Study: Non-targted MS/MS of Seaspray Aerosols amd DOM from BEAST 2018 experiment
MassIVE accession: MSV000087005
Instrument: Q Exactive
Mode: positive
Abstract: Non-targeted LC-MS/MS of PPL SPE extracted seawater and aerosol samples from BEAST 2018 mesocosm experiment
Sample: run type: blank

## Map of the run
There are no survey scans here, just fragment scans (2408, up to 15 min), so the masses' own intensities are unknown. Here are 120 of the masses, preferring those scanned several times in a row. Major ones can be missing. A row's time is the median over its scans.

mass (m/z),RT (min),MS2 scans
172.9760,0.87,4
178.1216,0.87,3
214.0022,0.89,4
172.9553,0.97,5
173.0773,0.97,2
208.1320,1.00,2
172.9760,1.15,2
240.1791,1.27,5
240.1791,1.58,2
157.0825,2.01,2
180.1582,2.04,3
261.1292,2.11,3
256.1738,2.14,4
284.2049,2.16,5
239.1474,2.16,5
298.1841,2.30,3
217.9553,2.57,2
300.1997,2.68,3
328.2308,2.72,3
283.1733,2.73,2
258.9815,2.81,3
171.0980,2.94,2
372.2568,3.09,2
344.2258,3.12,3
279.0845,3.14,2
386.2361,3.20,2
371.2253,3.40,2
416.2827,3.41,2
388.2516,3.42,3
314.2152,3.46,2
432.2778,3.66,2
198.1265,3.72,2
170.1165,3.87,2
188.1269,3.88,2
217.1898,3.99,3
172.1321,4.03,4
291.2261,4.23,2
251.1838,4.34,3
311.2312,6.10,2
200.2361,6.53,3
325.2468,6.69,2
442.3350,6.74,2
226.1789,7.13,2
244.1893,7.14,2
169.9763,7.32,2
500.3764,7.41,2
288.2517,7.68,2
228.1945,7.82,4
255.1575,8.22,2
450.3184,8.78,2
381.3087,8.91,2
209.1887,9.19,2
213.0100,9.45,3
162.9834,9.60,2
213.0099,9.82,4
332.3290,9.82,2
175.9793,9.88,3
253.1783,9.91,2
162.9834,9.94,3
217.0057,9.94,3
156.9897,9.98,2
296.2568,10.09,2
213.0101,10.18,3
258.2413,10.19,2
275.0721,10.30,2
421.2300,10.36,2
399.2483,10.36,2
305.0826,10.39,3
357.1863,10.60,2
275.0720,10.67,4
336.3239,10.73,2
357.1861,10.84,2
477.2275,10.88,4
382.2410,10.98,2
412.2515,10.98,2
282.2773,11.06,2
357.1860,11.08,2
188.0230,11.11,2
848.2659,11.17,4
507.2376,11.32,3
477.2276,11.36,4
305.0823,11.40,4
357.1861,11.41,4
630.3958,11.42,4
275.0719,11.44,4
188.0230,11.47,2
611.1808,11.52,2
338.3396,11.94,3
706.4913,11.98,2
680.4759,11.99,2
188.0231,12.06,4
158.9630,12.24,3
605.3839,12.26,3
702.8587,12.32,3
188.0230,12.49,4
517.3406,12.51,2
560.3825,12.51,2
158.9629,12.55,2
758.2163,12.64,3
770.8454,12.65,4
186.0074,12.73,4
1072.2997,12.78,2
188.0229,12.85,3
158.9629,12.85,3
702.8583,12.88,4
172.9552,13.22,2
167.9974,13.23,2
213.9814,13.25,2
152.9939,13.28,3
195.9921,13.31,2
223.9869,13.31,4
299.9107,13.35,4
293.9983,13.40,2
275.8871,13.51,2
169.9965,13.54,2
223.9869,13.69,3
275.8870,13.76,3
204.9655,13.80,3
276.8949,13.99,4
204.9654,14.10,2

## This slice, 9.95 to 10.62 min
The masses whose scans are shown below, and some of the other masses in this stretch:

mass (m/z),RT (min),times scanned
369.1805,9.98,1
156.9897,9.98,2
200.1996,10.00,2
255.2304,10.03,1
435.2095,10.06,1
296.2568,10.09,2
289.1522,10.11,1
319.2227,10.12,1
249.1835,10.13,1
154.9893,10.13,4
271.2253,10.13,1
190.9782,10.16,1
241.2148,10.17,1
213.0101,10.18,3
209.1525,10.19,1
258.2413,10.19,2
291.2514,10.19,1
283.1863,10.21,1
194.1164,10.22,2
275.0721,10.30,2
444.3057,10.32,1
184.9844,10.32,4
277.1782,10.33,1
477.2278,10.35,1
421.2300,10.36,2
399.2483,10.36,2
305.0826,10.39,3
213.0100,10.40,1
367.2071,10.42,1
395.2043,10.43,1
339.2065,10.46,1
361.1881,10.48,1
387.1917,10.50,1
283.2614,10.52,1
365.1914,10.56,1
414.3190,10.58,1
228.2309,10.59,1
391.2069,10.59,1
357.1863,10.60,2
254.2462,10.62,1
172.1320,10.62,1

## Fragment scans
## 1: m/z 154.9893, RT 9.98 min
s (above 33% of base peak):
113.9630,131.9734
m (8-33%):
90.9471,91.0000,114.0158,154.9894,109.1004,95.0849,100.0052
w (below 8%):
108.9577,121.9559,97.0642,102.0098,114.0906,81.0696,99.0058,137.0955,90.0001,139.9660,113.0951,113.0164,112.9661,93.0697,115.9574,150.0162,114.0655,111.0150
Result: Reads as iron adduct ion (FeC4H7N2O+). (p = 0.92)

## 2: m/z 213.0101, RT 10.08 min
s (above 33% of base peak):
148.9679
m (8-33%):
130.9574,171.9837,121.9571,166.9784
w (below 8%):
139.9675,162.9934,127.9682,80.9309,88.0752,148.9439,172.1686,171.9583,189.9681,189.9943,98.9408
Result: Reads as inorganic or metal-containing ion. (p = 0.80)

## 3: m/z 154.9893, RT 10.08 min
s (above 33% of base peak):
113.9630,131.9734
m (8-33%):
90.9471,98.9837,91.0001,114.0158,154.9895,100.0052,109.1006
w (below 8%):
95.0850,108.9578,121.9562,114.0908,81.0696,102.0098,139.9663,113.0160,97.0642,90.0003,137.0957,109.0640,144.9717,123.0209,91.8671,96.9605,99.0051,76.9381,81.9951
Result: Reads as iron adduct ion (FeC4H7N2O+). (p = 0.92)

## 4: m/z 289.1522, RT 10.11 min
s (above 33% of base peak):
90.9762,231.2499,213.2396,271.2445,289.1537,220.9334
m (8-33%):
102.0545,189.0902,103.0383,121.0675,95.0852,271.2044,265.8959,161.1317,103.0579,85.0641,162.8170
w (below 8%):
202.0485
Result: Ion formula probably C12H27NaO4P+. This scan alone may not settle the call. Some main peaks are unassigned, so the spectrum may be mixed.

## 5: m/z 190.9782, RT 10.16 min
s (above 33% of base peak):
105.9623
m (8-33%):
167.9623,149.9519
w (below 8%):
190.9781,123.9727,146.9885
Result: Reads as inorganic or metal-containing ion. (p = 0.80)

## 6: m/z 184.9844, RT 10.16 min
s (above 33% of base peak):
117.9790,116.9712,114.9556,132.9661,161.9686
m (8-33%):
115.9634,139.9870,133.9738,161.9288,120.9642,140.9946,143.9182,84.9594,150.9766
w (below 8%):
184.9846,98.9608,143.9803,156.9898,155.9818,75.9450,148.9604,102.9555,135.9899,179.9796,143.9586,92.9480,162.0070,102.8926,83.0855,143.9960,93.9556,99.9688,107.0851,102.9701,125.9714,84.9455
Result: Reads as inorganic or metal-containing ion. (p = 0.80)

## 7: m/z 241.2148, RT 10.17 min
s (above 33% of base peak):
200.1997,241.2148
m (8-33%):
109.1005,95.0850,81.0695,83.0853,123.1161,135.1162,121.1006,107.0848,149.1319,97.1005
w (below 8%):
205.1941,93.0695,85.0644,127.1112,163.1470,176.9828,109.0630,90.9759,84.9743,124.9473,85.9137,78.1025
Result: The ion is C15H29O2+. (p = 1.00).
Peak assignments:
81.0695 C6H9+ loss of C9H20O2
83.0853 C6H11+ loss of C9H18O2
85.0644 C5H9O+ loss of C10H20O
93.0695 C7H9+
95.0850 C7H11+ loss of C8H18O2
97.1005 C7H13+ loss of C8H16O2
107.0848 C8H11+
109.1005 C8H13+ loss of C7H16O2
121.1006 C9H13+
123.1161 C9H15+ loss of C6H14O2
127.1112 C8H15O+ loss of C7H14O
205.1941 C15H25+ loss of 2 H2O
241.2148 precursor

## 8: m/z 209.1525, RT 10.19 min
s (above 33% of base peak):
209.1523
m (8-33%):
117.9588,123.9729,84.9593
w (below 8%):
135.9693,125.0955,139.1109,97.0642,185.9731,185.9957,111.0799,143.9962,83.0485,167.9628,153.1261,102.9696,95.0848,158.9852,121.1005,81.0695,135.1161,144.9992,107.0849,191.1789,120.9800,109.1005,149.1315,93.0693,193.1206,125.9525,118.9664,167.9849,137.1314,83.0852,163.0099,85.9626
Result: Ion formula probably C13H21O2+.

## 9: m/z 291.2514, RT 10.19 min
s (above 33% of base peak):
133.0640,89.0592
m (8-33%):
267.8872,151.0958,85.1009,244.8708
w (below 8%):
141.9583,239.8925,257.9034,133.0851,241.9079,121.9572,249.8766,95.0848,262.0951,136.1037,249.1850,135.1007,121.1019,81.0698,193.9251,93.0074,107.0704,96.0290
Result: The ion is C16H35O4+. This scan alone may not settle the call.

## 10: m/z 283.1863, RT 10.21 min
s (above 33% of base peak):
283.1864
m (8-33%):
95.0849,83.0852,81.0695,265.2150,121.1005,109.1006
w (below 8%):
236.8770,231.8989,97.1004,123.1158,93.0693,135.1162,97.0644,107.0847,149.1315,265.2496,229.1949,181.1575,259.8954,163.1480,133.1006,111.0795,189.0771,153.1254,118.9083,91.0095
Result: Ion formula probably C14H28NaO4+. This scan alone may not settle the call. (p = 0.80).
Peak assignments:
81.0695 C6H9+
83.0852 C6H11+
93.0693 C7H9+
95.0849 C7H11+
97.0644 C6H9O+
97.1004 C7H13+ loss of C7H15NaO4
107.0847 C8H11+
109.1006 C8H13+
111.0795 C7H11O+
121.1005 C9H13+
123.1158 C9H15+
133.1006 C10H13+
135.1162 C10H15+
149.1315 C11H17+
163.1480 C12H19+
181.1575 C12H21O+
283.1864 precursor

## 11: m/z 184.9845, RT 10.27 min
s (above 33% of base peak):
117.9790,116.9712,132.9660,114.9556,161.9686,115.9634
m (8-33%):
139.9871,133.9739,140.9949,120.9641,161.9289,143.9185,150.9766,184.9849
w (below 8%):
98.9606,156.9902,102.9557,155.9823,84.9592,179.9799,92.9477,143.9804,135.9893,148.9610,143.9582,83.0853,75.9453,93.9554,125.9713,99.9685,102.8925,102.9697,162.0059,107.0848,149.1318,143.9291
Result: Reads as inorganic or metal-containing ion. (p = 0.80)

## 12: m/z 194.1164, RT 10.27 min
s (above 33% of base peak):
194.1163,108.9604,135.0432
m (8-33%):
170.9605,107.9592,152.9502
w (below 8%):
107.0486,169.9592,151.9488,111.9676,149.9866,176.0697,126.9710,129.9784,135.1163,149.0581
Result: The ion is C11H16NO2+.

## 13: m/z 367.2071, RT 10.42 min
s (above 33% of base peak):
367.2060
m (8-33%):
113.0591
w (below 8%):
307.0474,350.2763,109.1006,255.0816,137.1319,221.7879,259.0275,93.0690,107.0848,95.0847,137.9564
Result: Ion formula probably C18H32NaO6+. Another ion of the same compound would help confirm this. (p = 0.64).
Peak assignments:
93.0690 C7H9+
95.0847 C7H11+
107.0848 C8H11+
109.1006 C8H13+
113.0591 C6H9O2+
137.1319 C10H17+
255.0816 C10H16NaO6+ loss of C8H16
367.2060 precursor

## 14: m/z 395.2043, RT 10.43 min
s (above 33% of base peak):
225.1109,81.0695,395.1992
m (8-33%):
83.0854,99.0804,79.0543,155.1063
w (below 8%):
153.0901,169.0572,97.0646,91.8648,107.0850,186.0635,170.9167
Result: Ranked ion formulas (unconfirmed): C21H31O7+ 0.74. The first would be C21H30O7 as [M+H]+. Assuming C21H31O7+: peaks explained: 225.1109 C12H17O4+, 155.1063 C9H15O2+, 153.0901 C9H13O2+, 99.0804 C6H11O+, 97.0646 C6H9O+, 83.0854 C6H11+, 81.0695 C6H9+, 79.0543 C6H7+. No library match.

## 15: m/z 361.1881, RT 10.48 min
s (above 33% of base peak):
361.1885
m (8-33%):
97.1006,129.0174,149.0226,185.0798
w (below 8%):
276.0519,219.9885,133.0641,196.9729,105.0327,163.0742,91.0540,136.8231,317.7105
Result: No formula scored well. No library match.

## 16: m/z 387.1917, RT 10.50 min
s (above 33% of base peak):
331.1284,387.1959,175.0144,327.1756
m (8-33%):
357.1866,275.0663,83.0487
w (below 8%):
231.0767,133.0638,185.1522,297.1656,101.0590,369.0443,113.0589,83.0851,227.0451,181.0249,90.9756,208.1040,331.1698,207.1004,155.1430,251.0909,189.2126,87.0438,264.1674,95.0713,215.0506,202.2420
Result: Mass differences fit C4H8 to 331.1284. No formula scored well. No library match.

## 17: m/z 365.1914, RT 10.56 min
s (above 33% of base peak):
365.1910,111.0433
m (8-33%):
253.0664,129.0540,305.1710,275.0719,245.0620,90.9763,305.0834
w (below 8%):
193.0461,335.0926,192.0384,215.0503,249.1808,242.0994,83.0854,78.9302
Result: Ion C18H30NaO6+, likely [M+Na]+ of C18H30O6; structure open. (p = 0.73).
Peak assignments:
83.0854 C6H11+
111.0433 C6H7O2+
129.0540 C6H9O3+
192.0384 C8H9NaO4+•
193.0461 C8H10NaO4+ loss of C10H20O2
249.1808 C14H26NaO2+ loss of C4H4O4
253.0664 C10H14NaO6+ loss of C8H16
305.1710 C16H26NaO4+ loss of C2H4O2
365.1910 precursor

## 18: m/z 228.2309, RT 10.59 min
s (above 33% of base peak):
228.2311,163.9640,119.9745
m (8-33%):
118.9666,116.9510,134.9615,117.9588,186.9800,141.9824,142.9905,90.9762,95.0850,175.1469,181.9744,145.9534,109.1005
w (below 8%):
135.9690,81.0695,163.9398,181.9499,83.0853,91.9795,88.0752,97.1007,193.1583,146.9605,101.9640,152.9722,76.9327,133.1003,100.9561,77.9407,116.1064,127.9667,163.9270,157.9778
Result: The ion is C14H30NO+. Some main peaks are unassigned, so the spectrum may be mixed.

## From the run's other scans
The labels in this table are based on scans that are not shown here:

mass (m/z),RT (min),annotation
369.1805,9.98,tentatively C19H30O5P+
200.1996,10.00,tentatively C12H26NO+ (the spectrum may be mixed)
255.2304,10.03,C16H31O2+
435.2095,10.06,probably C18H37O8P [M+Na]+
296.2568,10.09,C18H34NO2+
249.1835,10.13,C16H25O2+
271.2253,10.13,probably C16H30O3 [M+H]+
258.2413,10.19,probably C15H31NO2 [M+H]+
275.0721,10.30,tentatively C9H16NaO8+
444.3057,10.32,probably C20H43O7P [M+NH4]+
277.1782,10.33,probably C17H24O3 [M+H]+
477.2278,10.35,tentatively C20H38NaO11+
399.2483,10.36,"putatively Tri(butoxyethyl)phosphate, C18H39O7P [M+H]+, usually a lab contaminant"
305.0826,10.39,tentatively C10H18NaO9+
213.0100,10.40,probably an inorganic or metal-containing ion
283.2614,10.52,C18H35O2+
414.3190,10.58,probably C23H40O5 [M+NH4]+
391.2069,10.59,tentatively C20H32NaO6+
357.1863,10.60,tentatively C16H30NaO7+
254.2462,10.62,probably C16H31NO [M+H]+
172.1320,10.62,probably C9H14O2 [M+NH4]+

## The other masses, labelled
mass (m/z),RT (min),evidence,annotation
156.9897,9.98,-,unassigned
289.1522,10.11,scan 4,tentatively C12H27NaO4P+ (the spectrum may be mixed)
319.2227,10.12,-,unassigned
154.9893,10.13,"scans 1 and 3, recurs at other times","probably an iron adduct ion (perhaps background, or a peak's tail)"
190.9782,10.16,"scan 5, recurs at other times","probably an inorganic or metal-containing ion (perhaps background, or a peak's tail)"
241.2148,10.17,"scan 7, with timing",probably [M+H-NH3]+ of the molecule that gives 258.2413 (C15H31NO2)
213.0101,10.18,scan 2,probably an inorganic or metal-containing ion
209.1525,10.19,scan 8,tentatively C13H21O2+
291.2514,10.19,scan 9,probably C16H35O4+
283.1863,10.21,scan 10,tentatively C14H28NaO4+
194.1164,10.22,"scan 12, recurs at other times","probably C11H16NO2+ (perhaps background, or a peak's tail)"
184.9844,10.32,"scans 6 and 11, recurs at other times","probably an inorganic or metal-containing ion (perhaps background, or a peak's tail)"
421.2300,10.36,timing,"probably [M+Na]+ of the molecule that gives 399.2483 (putatively Tri(butoxyethyl)phosphate), usually a lab contaminant"
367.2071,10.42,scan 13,tentatively C18H32NaO6+
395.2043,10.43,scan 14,unassigned
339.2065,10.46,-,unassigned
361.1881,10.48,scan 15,unassigned
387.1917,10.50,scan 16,unassigned
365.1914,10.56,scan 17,probably C18H30O6 [M+Na]+
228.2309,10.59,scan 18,probably C14H30NO+ (the spectrum may be mixed)

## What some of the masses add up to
- At 10.19 min, 2 masses probably come from one molecule, C15H31NO2: 258.2413 [M+H]+ and 241.2148 [M+H-NH3]+.
- At 10.36 min, 2 masses probably come from one molecule, putatively Tri(butoxyethyl)phosphate (C18H39O7P), usually a lab contaminant: 399.2483 [M+H]+ and 421.2300 [M+Na]+.